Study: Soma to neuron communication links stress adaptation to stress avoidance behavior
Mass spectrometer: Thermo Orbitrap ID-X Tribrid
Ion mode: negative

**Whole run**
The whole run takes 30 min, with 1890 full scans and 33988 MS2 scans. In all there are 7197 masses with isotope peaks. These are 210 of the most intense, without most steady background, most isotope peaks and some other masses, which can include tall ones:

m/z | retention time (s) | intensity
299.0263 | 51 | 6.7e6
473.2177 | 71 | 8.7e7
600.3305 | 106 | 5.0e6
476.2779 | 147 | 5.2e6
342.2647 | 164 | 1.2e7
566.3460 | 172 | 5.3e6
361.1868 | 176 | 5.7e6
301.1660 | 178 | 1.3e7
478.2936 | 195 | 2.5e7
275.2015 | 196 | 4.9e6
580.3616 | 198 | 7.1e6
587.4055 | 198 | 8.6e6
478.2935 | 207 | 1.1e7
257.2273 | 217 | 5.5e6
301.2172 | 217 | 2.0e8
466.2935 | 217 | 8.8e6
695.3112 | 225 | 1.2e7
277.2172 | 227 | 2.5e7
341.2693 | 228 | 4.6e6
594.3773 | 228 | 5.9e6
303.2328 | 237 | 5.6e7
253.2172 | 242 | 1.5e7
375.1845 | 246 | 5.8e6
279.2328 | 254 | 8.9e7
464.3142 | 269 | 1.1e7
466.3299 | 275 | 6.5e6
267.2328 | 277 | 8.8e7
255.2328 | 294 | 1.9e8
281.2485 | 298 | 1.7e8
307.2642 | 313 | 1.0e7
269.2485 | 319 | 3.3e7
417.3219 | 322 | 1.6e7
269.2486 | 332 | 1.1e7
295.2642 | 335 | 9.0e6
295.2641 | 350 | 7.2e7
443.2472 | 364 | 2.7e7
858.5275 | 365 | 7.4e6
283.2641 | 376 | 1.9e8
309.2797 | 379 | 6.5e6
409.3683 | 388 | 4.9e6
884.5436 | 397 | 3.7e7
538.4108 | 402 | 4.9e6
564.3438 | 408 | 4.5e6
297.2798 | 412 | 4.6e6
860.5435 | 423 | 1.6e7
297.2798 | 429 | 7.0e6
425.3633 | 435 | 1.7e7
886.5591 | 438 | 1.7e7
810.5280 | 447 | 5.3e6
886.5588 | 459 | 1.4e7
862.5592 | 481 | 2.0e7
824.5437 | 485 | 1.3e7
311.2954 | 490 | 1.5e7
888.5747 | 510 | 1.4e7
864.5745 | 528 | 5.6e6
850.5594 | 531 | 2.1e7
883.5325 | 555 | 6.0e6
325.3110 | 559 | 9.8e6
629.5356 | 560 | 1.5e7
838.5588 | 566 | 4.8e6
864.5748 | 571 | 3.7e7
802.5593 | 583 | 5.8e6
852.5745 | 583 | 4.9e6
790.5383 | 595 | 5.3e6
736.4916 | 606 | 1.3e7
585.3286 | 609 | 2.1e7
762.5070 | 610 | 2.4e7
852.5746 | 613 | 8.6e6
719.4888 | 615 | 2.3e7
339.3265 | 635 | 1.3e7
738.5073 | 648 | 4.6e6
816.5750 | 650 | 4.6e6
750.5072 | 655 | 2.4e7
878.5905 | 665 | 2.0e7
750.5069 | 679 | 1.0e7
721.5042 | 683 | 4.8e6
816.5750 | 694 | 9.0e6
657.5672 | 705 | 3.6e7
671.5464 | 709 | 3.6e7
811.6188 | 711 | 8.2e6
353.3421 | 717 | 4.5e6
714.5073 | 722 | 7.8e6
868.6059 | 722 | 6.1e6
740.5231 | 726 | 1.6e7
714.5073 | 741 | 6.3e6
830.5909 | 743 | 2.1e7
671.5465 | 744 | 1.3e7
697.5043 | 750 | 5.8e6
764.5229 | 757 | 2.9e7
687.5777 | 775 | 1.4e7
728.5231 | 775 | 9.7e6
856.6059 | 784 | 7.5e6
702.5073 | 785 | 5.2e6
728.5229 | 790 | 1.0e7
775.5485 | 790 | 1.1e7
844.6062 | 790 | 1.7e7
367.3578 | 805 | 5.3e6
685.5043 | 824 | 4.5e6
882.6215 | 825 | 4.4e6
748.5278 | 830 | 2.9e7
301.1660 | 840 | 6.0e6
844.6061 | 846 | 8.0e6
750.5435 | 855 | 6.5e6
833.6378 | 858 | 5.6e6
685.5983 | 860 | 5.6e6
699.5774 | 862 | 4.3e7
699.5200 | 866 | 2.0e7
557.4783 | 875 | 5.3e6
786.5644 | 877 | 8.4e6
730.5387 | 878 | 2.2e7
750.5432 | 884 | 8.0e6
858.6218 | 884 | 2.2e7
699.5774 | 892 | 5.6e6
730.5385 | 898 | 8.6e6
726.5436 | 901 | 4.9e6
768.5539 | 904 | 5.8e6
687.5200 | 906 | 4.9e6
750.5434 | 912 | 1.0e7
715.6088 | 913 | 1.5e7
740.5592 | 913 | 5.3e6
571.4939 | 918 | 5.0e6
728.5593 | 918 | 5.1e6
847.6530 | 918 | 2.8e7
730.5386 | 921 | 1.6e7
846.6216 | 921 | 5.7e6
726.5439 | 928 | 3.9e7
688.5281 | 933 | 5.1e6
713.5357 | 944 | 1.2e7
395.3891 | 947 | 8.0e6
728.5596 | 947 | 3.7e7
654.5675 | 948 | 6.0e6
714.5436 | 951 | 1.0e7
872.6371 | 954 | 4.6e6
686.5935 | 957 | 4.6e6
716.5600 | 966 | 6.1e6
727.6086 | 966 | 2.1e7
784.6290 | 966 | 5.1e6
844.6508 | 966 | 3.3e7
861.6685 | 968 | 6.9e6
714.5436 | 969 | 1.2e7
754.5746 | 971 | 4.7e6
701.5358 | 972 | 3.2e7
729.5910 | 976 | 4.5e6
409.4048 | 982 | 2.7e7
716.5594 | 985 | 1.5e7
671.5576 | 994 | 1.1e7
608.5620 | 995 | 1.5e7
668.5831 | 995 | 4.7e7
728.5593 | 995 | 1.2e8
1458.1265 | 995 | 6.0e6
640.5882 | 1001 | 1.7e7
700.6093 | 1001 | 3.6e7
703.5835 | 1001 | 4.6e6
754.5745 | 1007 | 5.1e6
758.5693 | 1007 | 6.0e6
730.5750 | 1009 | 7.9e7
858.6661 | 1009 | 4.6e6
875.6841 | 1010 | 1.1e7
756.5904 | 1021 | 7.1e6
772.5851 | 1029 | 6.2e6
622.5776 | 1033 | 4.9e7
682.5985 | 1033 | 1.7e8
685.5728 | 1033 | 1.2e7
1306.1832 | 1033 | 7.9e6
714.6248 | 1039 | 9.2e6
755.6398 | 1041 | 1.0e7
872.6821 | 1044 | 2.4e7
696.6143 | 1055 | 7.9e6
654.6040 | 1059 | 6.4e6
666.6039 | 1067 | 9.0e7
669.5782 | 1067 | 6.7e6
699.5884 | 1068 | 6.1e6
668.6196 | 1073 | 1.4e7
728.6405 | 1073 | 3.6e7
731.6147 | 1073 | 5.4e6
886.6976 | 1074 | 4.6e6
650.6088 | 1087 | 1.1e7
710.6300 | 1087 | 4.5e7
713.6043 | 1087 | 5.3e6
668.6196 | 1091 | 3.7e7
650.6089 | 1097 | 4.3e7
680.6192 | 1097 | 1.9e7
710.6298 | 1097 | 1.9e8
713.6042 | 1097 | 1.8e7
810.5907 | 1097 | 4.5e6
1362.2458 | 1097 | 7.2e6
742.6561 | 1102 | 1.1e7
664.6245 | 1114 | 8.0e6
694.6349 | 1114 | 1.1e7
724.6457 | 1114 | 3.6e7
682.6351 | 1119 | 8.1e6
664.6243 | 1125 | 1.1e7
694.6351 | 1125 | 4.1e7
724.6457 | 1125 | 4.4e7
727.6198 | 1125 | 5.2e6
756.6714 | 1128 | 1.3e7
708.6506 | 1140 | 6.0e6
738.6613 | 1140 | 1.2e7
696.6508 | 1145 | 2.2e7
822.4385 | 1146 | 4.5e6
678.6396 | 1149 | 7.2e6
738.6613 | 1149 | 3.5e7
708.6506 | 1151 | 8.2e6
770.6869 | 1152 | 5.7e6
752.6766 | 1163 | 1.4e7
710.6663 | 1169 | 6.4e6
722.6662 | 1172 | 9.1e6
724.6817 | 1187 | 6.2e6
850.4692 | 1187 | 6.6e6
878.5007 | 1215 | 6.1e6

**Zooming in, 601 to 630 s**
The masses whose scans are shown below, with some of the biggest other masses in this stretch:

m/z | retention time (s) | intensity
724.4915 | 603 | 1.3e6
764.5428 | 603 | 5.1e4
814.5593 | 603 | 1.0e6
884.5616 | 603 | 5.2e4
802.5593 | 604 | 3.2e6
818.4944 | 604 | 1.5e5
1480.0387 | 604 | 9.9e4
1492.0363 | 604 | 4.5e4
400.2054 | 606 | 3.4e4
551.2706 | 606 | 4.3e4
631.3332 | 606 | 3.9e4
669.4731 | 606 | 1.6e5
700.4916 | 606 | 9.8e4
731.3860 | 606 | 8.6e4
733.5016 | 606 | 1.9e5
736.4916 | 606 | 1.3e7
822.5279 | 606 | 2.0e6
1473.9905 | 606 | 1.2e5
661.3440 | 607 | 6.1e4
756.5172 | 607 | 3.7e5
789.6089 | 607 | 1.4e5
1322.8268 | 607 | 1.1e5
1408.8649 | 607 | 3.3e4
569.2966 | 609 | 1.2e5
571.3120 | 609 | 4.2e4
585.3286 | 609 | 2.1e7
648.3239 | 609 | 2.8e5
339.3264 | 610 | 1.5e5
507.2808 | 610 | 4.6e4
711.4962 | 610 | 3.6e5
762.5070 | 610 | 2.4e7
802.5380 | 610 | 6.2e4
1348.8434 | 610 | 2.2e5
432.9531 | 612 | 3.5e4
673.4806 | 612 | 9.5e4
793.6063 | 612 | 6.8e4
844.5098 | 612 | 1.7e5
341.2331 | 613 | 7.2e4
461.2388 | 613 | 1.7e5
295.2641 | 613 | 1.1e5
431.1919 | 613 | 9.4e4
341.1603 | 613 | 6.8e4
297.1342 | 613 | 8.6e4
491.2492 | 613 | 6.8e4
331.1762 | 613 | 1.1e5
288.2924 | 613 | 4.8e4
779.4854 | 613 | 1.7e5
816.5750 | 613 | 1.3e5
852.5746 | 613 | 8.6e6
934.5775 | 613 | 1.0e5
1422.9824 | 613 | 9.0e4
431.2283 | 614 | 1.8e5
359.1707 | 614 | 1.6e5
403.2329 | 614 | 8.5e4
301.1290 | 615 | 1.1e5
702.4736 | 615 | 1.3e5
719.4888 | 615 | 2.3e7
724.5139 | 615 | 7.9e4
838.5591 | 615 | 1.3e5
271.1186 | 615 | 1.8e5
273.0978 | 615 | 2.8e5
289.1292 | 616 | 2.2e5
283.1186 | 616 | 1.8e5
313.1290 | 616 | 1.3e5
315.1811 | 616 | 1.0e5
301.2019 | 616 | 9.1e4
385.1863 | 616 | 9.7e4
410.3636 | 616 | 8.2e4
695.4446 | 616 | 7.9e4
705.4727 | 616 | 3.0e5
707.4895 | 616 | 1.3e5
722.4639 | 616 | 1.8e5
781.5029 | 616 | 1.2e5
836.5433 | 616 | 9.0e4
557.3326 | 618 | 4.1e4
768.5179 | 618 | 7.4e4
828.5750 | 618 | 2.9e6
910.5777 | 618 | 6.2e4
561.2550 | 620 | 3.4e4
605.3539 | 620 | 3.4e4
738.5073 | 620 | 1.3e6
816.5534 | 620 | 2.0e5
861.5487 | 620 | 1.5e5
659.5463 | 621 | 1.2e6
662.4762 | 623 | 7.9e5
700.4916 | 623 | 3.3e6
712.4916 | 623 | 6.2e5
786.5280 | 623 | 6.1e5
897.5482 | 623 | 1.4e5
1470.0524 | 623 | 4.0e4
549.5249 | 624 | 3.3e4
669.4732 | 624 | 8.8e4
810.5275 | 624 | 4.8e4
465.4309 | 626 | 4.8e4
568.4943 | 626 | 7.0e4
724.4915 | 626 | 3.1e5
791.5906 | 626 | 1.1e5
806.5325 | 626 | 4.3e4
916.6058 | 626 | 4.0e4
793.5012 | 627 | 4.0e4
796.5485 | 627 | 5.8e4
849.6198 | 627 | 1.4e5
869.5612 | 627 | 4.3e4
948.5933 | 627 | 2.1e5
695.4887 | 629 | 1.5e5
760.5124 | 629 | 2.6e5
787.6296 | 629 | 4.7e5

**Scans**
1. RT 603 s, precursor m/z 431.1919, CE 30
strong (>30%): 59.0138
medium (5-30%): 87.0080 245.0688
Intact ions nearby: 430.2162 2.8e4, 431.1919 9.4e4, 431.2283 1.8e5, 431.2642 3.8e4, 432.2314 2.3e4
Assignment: Best ion formula, uncertain: C20H31O10-. Estimated probability 0.70. The spectrum may be mixed.
Peak assignments: 87.0080: C3H3O3-; 59.0138: C2H3O2-

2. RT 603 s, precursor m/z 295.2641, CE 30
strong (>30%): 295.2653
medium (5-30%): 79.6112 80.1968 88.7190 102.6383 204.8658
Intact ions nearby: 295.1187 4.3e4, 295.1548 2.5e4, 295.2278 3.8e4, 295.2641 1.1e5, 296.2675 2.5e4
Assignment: Best ion formula, uncertain: C19H35O2-. This scan alone may not settle the call.

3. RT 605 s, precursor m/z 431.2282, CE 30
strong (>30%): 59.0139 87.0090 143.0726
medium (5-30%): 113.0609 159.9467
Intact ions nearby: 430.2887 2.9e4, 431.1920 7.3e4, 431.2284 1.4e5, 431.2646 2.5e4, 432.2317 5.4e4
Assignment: Composition C21H35O9-; not identified further. Estimated probability 0.95.
Peak assignments: 113.0609: C6H9O2-; 87.0090: C3H3O3-; 59.0139: C2H3O2-

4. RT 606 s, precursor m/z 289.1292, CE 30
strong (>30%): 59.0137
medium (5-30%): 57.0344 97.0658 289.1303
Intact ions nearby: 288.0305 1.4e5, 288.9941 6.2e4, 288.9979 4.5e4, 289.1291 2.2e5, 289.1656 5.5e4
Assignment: Best ion formula, uncertain: C13H21O7-. Estimated probability 0.77.
Peak assignments: 289.1303: precursor; 97.0658: C6H9O-; 59.0137: C2H3O2-; 57.0344: C3H5O-

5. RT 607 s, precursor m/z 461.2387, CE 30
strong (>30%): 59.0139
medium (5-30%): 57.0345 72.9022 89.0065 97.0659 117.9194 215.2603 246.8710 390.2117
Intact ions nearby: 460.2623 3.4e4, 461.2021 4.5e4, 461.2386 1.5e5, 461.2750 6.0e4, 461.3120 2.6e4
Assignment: Best ion formula, uncertain: C22H37O10-. Estimated probability 0.78.
Peak assignments: 97.0659: C6H9O-; 59.0139: C2H3O2-; 57.0345: C3H5O-

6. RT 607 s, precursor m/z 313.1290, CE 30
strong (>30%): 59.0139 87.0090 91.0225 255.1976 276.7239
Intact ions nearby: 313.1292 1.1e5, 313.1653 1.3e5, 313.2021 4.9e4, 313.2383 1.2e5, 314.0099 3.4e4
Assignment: Best ion formula, uncertain: C15H21O7-. This scan alone may not settle the call. Estimated probability 0.85. The spectrum may be mixed.
Peak assignments: 87.0090: C3H3O3-; 59.0139: C2H3O2-

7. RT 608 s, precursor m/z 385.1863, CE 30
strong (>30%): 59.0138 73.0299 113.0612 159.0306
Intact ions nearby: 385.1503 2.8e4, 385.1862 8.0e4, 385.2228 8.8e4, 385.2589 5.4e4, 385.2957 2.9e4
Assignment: Best ion formula, uncertain: C19H29O8-. Estimated probability 0.69. The spectrum may be mixed.
Peak assignments: 159.0306: C6H7O5-; 113.0612: C6H9O2-; 73.0299: C3H5O2-; 59.0138: C2H3O2-

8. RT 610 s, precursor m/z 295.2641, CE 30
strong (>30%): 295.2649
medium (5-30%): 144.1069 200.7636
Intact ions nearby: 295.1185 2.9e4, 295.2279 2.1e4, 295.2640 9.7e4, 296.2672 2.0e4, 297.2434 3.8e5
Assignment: Best ion formula, uncertain: C19H35O2-. May be an in-source fragment.

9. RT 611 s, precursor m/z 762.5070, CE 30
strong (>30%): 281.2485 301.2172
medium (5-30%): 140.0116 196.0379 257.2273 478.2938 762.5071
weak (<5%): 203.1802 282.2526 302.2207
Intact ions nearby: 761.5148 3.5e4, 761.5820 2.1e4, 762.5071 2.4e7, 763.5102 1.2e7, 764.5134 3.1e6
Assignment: [M-H]- of PE 18:1_20:5, C43H74NO8P (rule-based lipid annotation).
Peak assignments: 762.5071: precursor; 478.2938: C23H45NO7P-; 301.2172: C20H29O2-; 281.2485: C18H33O2-; 257.2273: C19H29-; 203.1802: C15H23-; 196.0379: C5H11NO5P-; 140.0116: C2H7NO4P-

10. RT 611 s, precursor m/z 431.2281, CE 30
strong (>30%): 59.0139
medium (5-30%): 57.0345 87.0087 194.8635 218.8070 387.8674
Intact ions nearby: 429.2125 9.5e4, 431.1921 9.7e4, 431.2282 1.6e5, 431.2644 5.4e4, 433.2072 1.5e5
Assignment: Composition C21H35O9-; not identified further. Estimated probability 1.00.
Peak assignments: 87.0087: C3H3O3-; 59.0139: C2H3O2-; 57.0345: C3H5O-

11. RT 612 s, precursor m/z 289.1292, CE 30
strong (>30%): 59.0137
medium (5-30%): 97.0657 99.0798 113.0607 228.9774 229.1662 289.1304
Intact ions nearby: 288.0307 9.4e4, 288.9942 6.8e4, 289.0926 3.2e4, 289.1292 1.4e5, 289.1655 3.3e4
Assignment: Best ion formula, uncertain: C13H21O7-. Estimated probability 0.80. The spectrum may be mixed.
Peak assignments: 289.1304: precursor; 113.0607: C6H9O2-; 97.0657: C6H9O-; 59.0137: C2H3O2-

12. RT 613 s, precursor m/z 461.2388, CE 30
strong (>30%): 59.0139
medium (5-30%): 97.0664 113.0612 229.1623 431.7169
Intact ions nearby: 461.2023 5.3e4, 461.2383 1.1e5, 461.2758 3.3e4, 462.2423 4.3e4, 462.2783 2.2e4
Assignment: Composition C22H37O10-; not identified further. This scan alone may not settle the call. Estimated probability 0.94.
Peak assignments: 113.0612: C6H9O2-; 97.0664: C6H9O-; 59.0139: C2H3O2-

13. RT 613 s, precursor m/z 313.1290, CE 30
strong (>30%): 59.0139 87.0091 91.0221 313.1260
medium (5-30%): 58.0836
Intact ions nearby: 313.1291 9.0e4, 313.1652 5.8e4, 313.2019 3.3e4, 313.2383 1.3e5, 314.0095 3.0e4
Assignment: Best ion formula, uncertain: C15H21O7-. This scan alone may not settle the call. Estimated probability 0.85. The spectrum may be mixed.
Peak assignments: 313.1260: precursor; 87.0091: C3H3O3-; 59.0139: C2H3O2-

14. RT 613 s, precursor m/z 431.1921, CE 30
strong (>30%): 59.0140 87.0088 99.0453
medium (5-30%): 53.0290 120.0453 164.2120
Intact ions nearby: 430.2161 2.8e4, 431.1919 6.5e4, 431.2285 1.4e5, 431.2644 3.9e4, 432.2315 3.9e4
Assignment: Composition C20H31O10-; not identified further. This scan alone may not settle the call. Estimated probability 0.93. The spectrum may be mixed.
Peak assignments: 99.0453: C5H7O2-; 87.0088: C3H3O3-; 59.0140: C2H3O2-

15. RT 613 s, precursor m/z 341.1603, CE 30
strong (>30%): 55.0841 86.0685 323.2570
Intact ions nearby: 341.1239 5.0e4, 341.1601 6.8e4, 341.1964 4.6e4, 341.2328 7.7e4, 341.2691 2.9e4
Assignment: Best ion formula, uncertain: C17H25O7-. This scan alone may not settle the call. The spectrum may be mixed.

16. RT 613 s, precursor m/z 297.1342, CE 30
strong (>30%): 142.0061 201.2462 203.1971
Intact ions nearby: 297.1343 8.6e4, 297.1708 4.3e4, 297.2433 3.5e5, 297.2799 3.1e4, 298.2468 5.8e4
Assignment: Best ion formula, uncertain: C15H21O6-. This scan alone may not settle the call. The spectrum may be mixed.

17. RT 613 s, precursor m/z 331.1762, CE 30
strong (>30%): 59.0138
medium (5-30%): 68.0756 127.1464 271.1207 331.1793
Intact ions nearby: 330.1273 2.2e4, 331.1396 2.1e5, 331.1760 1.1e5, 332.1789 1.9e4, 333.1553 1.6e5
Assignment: Composition C16H27O7-; not identified further. This scan alone may not settle the call. Estimated probability 0.96. The spectrum may be mixed.
Peak assignments: 331.1793: precursor; 59.0138: C2H3O2-

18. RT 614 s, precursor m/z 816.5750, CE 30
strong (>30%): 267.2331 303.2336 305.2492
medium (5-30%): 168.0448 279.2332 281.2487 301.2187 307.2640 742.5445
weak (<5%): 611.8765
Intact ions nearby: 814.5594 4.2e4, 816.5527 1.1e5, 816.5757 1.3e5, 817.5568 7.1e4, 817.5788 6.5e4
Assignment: Best ion formula, uncertain: C44H83NO10P-. The call may need more than this one scan. Estimated probability 0.75.
Peak assignments: 307.2640: C20H35O2-; 305.2492: C20H33O2-; 303.2336: C20H31O2-; 281.2487: C18H33O2-; 279.2332: C18H31O2-; 267.2331: C17H31O2-; 168.0448: C11H6NO-

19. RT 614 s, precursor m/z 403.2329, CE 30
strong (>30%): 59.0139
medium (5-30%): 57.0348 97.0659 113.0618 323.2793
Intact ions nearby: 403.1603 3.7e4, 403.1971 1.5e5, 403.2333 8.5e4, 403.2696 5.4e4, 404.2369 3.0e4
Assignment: Composition C20H35O8-; not identified further. Estimated probability 0.98.
Peak assignments: 97.0659: C6H9O-; 59.0139: C2H3O2-; 57.0348: C3H5O-

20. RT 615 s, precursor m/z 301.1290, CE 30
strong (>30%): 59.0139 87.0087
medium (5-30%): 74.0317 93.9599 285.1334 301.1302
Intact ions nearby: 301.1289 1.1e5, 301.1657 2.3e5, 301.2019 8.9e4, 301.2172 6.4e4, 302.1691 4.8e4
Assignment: Composition C14H21O7-; not identified further. This scan alone may not settle the call. Estimated probability 0.97. The spectrum may be mixed.
Peak assignments: 301.1302: precursor; 87.0087: C3H3O3-; 59.0139: C2H3O2-

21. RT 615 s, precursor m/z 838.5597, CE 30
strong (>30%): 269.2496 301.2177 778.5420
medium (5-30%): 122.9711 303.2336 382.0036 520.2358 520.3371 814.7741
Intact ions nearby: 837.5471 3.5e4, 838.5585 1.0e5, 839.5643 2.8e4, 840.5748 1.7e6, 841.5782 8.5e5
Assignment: phosphatidylcholine; PC 17:0_20:5; C45H80NO8P; [M+HCOO]-.
Peak assignments: 303.2336: C20H31O2-; 301.2177: C20H29O2-

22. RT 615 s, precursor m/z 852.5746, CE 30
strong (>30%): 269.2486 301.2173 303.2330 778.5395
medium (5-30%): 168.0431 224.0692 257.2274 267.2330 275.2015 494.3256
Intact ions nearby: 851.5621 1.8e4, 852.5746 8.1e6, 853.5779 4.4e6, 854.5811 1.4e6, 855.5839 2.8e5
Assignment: Lipid: PC 17:0_20:5 (C45H80NO8P, [M+CH3COO]-). Chain lengths come from the fragments; sn-positions and double-bond positions are open.
Peak assignments: 778.5395: C44H77NO8P- (C3H6O2 lost); 494.3256: C24H49NO7P-; 303.2330: C20H31O2-; 301.2173: C20H29O2-; 275.2015: C18H27O2-; 269.2486: C17H33O2-; 267.2330: C17H31O2-; 257.2274: C19H29-; 224.0692: C7H15NO5P-; 168.0431: C4H11NO4P-

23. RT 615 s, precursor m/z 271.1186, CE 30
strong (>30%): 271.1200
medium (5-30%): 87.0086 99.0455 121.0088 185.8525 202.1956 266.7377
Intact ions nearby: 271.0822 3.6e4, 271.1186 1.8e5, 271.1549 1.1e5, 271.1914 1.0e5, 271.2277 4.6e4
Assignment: Composition C13H19O6-; not identified further. This scan alone may not settle the call. The spectrum may be mixed.

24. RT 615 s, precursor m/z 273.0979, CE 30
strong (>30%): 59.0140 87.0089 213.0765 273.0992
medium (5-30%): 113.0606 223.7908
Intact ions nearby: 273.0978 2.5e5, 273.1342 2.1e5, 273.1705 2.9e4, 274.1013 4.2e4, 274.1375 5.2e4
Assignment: Composition C12H17O7-; not identified further. Estimated probability 0.99.
Peak assignments: 273.0992: precursor; 213.0765: C10H13O5- (C2H4O2 lost); 113.0606: C6H9O2-; 87.0089: C3H3O3-; 59.0140: C2H3O2-

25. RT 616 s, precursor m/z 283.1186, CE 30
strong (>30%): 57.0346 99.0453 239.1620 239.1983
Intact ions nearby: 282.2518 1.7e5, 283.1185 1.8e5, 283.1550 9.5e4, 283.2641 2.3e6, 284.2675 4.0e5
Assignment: Best ion formula, uncertain: C14H19O6-. This scan alone may not settle the call. The spectrum may be mixed.

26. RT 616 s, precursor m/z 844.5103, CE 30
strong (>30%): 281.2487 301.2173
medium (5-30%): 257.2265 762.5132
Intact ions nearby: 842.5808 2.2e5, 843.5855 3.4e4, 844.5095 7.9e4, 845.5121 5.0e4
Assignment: Elutes with scan 9, and the two masses fit one molecule, C43H74NO8P, as [M-H]- there and [M-H+CH3COONa]- here. From this scan alone: A weak lead: PE 40:6;O2, C45H78NO10P, [M+Na-2H]-. Another ion of the same compound would help confirm this. Estimated probability 0.64.
Peak assignments: 301.2173: C20H29O2-; 281.2487: C18H33O2-; 257.2265: C19H29-

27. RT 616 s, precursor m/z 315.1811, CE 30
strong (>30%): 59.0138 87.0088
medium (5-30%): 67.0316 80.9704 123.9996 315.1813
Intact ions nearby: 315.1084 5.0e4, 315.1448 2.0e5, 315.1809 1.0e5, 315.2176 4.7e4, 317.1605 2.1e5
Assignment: Best ion formula, uncertain: C16H27O6-. Estimated probability 0.85. The spectrum may be mixed.
Peak assignments: 315.1813: precursor; 87.0088: C3H3O3-; 59.0138: C2H3O2-

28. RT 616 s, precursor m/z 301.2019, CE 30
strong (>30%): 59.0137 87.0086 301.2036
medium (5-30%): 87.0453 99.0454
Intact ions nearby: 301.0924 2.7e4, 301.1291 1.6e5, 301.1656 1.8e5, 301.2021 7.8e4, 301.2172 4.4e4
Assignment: Composition C16H29O5-; not identified further. Estimated probability 0.98.
Peak assignments: 301.2036: precursor; 99.0454: C5H7O2-; 87.0453: C4H7O2-; 87.0086: C3H3O3-; 59.0137: C2H3O2-

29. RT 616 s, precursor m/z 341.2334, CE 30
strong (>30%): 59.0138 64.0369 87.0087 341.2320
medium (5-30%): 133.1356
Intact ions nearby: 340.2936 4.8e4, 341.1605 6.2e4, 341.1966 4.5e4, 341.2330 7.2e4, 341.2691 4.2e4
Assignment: Best ion formula, uncertain: C19H33O5-. This scan alone may not settle the call. Estimated probability 0.81. The spectrum may be mixed.
Peak assignments: 341.2320: precursor; 87.0087: C3H3O3-; 59.0138: C2H3O2-

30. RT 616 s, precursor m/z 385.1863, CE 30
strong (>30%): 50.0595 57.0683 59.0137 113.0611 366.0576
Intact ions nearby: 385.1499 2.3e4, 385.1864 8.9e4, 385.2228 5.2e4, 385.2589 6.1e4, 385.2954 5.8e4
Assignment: Best ion formula, uncertain: C19H29O8-. Estimated probability 0.85. The spectrum may be mixed.
Peak assignments: 113.0611: C6H9O2-; 59.0137: C2H3O2-

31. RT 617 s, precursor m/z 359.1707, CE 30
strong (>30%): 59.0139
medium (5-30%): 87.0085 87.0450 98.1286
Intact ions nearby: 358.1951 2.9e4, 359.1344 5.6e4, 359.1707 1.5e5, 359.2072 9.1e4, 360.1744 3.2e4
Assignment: Composition C17H27O8-; not identified further. Estimated probability 0.97.
Peak assignments: 87.0450: C4H7O2-; 87.0085: C3H3O3-; 59.0139: C2H3O2-

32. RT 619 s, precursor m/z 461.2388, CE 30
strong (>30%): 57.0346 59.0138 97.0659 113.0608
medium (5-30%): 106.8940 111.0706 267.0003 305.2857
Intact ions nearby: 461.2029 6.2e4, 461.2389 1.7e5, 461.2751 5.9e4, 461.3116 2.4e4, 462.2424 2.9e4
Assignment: Best ion formula, uncertain: C22H37O10-. Estimated probability 0.81.
Peak assignments: 113.0608: C6H9O2-; 97.0659: C6H9O-; 59.0138: C2H3O2-; 57.0346: C3H5O-

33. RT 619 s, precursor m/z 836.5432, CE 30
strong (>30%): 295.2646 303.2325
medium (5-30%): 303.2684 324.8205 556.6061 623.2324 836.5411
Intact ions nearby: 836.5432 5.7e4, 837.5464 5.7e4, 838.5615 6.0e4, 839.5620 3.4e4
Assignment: Best ion formula, uncertain: C46H79NO10P-. Estimated probability 0.64.
Peak assignments: 836.5411: precursor; 303.2684: C21H35O-; 303.2325: C20H31O2-; 295.2646: C19H35O2-

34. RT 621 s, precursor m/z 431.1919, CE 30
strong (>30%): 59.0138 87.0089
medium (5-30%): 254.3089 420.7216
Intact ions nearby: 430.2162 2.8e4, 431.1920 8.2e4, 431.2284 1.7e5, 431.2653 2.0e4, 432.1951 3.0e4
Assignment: Best ion formula, uncertain: C20H31O10-. Estimated probability 0.87. The spectrum may be mixed.
Peak assignments: 87.0089: C3H3O3-; 59.0138: C2H3O2-

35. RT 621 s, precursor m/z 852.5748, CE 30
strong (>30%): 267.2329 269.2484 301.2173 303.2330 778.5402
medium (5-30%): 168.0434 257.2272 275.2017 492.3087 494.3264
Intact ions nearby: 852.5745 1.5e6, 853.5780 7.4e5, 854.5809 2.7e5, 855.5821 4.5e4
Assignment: Fragments are those of a phosphatidylcholine. Mass fits PC 37:5, C45H80NO8P, as [M+CH3COO]-. Only the total of carbons and double bonds is known.
Peak assignments: 778.5402: C44H77NO8P- (C3H6O2 lost); 494.3264: C24H49NO7P-; 492.3087: C24H47NO7P-; 303.2330: C20H31O2-; 301.2173: C20H29O2-; 275.2017: C18H27O2-; 269.2484: C17H33O2-; 267.2329: C17H31O2-; 257.2272: C19H29-; 168.0434: C4H11NO4P-

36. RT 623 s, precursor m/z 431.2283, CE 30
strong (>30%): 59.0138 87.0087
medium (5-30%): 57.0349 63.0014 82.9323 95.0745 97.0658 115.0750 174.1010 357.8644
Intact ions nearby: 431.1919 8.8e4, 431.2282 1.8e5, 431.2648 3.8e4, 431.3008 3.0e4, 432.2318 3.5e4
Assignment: Composition C21H35O9-; not identified further. This scan alone may not settle the call. Estimated probability 0.95.
Peak assignments: 97.0658: C6H9O-; 87.0087: C3H3O3-; 59.0138: C2H3O2-; 57.0349: C3H5O-

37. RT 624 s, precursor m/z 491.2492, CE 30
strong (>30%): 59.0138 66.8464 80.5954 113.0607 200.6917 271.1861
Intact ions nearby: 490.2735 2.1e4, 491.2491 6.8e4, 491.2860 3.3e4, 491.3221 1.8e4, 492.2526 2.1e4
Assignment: Best ion formula, uncertain: C23H39O11-. Another ion of the same compound would help confirm this. Some main peaks are unassigned, so the spectrum may be mixed.

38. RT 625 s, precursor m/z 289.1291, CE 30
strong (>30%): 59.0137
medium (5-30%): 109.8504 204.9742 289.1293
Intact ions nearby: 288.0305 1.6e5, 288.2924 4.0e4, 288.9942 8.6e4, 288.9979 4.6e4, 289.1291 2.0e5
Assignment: Composition C13H21O7-; not identified further. Estimated probability 0.90.
Peak assignments: 289.1293: precursor; 59.0137: C2H3O2-

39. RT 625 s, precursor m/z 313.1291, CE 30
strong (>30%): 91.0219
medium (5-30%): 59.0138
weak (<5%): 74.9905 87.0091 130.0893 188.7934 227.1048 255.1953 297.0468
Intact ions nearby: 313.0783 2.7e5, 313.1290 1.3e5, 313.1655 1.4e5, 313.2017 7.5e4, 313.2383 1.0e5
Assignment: Best ion formula, uncertain: C15H21O7-. Another ion of the same compound would help confirm this. Some main peaks are unassigned, so the spectrum may be mixed. The spectrum may be mixed.

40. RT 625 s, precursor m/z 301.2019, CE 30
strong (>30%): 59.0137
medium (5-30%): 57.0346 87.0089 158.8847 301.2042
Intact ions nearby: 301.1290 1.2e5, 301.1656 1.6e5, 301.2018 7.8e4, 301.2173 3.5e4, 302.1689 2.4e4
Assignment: Best ion formula, uncertain: C16H29O5-. Estimated probability 0.90. The spectrum may be mixed.
Peak assignments: 301.2042: precursor; 87.0089: C3H3O3-; 59.0137: C2H3O2-; 57.0346: C3H5O-

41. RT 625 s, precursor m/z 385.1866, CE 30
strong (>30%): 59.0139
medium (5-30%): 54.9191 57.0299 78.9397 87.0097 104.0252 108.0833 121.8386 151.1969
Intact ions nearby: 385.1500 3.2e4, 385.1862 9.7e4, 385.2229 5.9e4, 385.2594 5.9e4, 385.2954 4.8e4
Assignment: Composition C19H29O8-; not identified further. This scan alone may not settle the call. Some main peaks are unassigned, so the spectrum may be mixed. The spectrum may be mixed.

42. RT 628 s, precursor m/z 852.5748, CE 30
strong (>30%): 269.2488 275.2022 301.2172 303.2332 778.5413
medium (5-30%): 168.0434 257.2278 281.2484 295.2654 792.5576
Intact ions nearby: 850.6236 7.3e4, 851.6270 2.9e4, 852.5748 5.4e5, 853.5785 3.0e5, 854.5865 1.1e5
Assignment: Likely formula C45H80NO8P ([M+CH3COO]-, ion C47H83NO10P-). Estimated probability 0.94. Likely class: Glycerophospholipids.
Peak assignments: 778.5413: C44H77NO8P- (C3H6O2 lost); 303.2332: C20H31O2-; 301.2172: C20H29O2-; 281.2484: C18H33O2-; 275.2022: C18H27O2-; 269.2488: C17H33O2-; 257.2278: C19H29-; 168.0434: C4H11NO4P-

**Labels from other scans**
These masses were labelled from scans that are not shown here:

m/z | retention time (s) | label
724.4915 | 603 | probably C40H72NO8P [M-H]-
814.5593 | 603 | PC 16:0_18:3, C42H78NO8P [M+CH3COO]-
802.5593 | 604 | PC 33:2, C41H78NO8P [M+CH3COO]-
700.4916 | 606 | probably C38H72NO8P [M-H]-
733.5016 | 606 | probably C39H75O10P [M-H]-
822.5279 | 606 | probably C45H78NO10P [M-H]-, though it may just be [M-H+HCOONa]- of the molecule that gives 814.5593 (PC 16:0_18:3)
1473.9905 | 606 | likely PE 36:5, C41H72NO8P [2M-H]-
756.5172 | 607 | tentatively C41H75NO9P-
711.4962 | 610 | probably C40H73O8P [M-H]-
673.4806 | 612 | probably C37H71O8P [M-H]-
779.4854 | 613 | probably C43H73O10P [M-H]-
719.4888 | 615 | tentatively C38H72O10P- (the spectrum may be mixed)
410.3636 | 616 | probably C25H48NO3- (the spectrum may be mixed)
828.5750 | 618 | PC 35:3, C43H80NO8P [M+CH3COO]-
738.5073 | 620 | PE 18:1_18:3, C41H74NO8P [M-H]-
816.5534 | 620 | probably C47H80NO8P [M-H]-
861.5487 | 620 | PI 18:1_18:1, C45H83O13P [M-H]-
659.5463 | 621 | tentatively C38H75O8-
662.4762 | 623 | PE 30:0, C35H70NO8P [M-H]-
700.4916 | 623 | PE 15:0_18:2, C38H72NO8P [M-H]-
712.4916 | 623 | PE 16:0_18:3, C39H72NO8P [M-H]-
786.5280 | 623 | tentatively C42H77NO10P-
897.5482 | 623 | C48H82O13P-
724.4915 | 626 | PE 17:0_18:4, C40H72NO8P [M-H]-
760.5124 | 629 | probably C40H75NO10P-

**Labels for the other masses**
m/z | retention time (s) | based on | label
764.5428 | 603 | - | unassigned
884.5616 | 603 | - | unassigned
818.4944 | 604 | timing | probably [M-H+CH3COONa]- of the molecule that gives 1473.9905 (likely PE 36:5)
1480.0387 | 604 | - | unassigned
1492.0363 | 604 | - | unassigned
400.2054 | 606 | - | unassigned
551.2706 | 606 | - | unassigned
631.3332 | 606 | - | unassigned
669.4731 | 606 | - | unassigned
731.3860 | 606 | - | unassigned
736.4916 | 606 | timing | probably [M-H]- of the molecule that gives 1473.9905 (likely PE 36:5)
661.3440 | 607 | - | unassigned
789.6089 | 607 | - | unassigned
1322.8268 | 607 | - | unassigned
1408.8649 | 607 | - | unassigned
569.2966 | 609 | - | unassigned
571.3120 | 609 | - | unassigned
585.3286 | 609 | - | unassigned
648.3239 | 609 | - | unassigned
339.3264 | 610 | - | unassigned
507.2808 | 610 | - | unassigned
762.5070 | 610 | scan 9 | PE 18:1_20:5, C43H74NO8P [M-H]-
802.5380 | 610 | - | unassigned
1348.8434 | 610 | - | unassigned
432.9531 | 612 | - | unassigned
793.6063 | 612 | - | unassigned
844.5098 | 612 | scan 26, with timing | tentatively PE 40:6;O2, C45H78NO10P [M+Na-2H]-, though it may just be [M-H+CH3COONa]- of the molecule that gives 762.5070 (PE 18:1_20:5)
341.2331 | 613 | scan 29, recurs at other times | tentatively C19H33O5- (the spectrum may be mixed) (perhaps background, or a peak's tail)
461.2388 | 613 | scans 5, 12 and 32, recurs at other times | tentatively C22H37O10- (perhaps background, or a peak's tail)
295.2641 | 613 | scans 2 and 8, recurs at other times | tentatively C19H35O2- (perhaps background, or a peak's tail)
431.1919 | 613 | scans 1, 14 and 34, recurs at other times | tentatively C20H31O10- (the spectrum may be mixed) (perhaps background, or a peak's tail)
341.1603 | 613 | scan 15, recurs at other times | tentatively C17H25O7- (the spectrum may be mixed) (perhaps background, or a peak's tail)
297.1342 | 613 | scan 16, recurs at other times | tentatively C15H21O6- (the spectrum may be mixed) (perhaps background, or a peak's tail)
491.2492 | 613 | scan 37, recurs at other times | tentatively C23H39O11- (the spectrum may be mixed) (perhaps background, or a peak's tail)
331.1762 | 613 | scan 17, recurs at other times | probably C16H27O7- (the spectrum may be mixed) (perhaps background, or a peak's tail)
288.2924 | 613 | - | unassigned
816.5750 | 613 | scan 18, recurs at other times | tentatively C44H83NO10P- (perhaps background, or a peak's tail)
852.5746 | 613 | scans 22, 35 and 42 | PC 17:0_20:5, C45H80NO8P [M+CH3COO]-
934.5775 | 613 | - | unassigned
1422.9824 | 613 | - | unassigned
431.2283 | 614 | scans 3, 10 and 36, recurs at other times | C21H35O9- (perhaps background, or a peak's tail)
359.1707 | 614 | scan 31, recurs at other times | C17H27O8- (perhaps background, or a peak's tail)
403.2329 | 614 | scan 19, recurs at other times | C20H35O8- (perhaps background, or a peak's tail)
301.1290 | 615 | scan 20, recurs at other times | probably C14H21O7- (the spectrum may be mixed) (perhaps background, or a peak's tail)
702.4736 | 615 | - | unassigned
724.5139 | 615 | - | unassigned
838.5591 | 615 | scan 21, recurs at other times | PC 17:0_20:5, C45H80NO8P [M+HCOO]- (perhaps background, or a peak's tail)
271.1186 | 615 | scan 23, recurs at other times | probably C13H19O6- (the spectrum may be mixed) (perhaps background, or a peak's tail)
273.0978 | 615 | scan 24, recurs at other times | C12H17O7- (perhaps background, or a peak's tail)
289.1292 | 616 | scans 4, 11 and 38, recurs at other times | tentatively C13H21O7- (perhaps background, or a peak's tail)
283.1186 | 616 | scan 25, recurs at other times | tentatively C14H19O6- (the spectrum may be mixed) (perhaps background, or a peak's tail)
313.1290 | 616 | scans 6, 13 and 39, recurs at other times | tentatively C15H21O7- (the spectrum may be mixed) (perhaps background, or a peak's tail)
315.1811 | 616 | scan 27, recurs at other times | tentatively C16H27O6- (the spectrum may be mixed) (perhaps background, or a peak's tail)
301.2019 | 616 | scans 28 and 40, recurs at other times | C16H29O5- (perhaps background, or a peak's tail)
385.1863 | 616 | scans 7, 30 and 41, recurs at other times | tentatively C19H29O8- (the spectrum may be mixed) (perhaps background, or a peak's tail)
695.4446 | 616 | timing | probably [M+Cl]- of the molecule that gives 719.4888 (tentatively C36H69O8P)
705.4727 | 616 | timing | probably [M+HCOO]- of the molecule that gives 719.4888 (tentatively C36H69O8P)
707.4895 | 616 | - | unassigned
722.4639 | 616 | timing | probably [M+NO3]- of the molecule that gives 719.4888 (tentatively C36H69O8P)
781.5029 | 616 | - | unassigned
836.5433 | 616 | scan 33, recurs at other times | tentatively C46H79NO10P- (perhaps background, or a peak's tail)
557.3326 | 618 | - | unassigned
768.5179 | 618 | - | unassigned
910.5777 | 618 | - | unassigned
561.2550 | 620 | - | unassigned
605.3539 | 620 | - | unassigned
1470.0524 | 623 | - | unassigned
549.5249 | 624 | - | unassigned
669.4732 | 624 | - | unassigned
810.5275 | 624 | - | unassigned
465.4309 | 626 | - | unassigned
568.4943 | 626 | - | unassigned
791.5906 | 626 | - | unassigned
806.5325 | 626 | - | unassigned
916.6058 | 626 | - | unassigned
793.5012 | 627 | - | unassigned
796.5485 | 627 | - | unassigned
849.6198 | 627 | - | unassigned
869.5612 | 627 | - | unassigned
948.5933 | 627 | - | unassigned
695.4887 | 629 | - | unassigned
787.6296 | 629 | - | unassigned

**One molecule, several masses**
- At 606 s, 3 masses probably come from one molecule, likely PE 36:5 (C41H72NO8P): 1473.9905 [2M-H]-, 736.4916 [M-H]- and 818.4944 [M-H+CH3COONa]-.
- At 615 s, 4 masses probably come from one molecule, C36H69O8P: 719.4888 [M+CH3COO]-, 705.4727 [M+HCOO]-, 695.4446 [M+Cl]- and 722.4639 [M+NO3]-.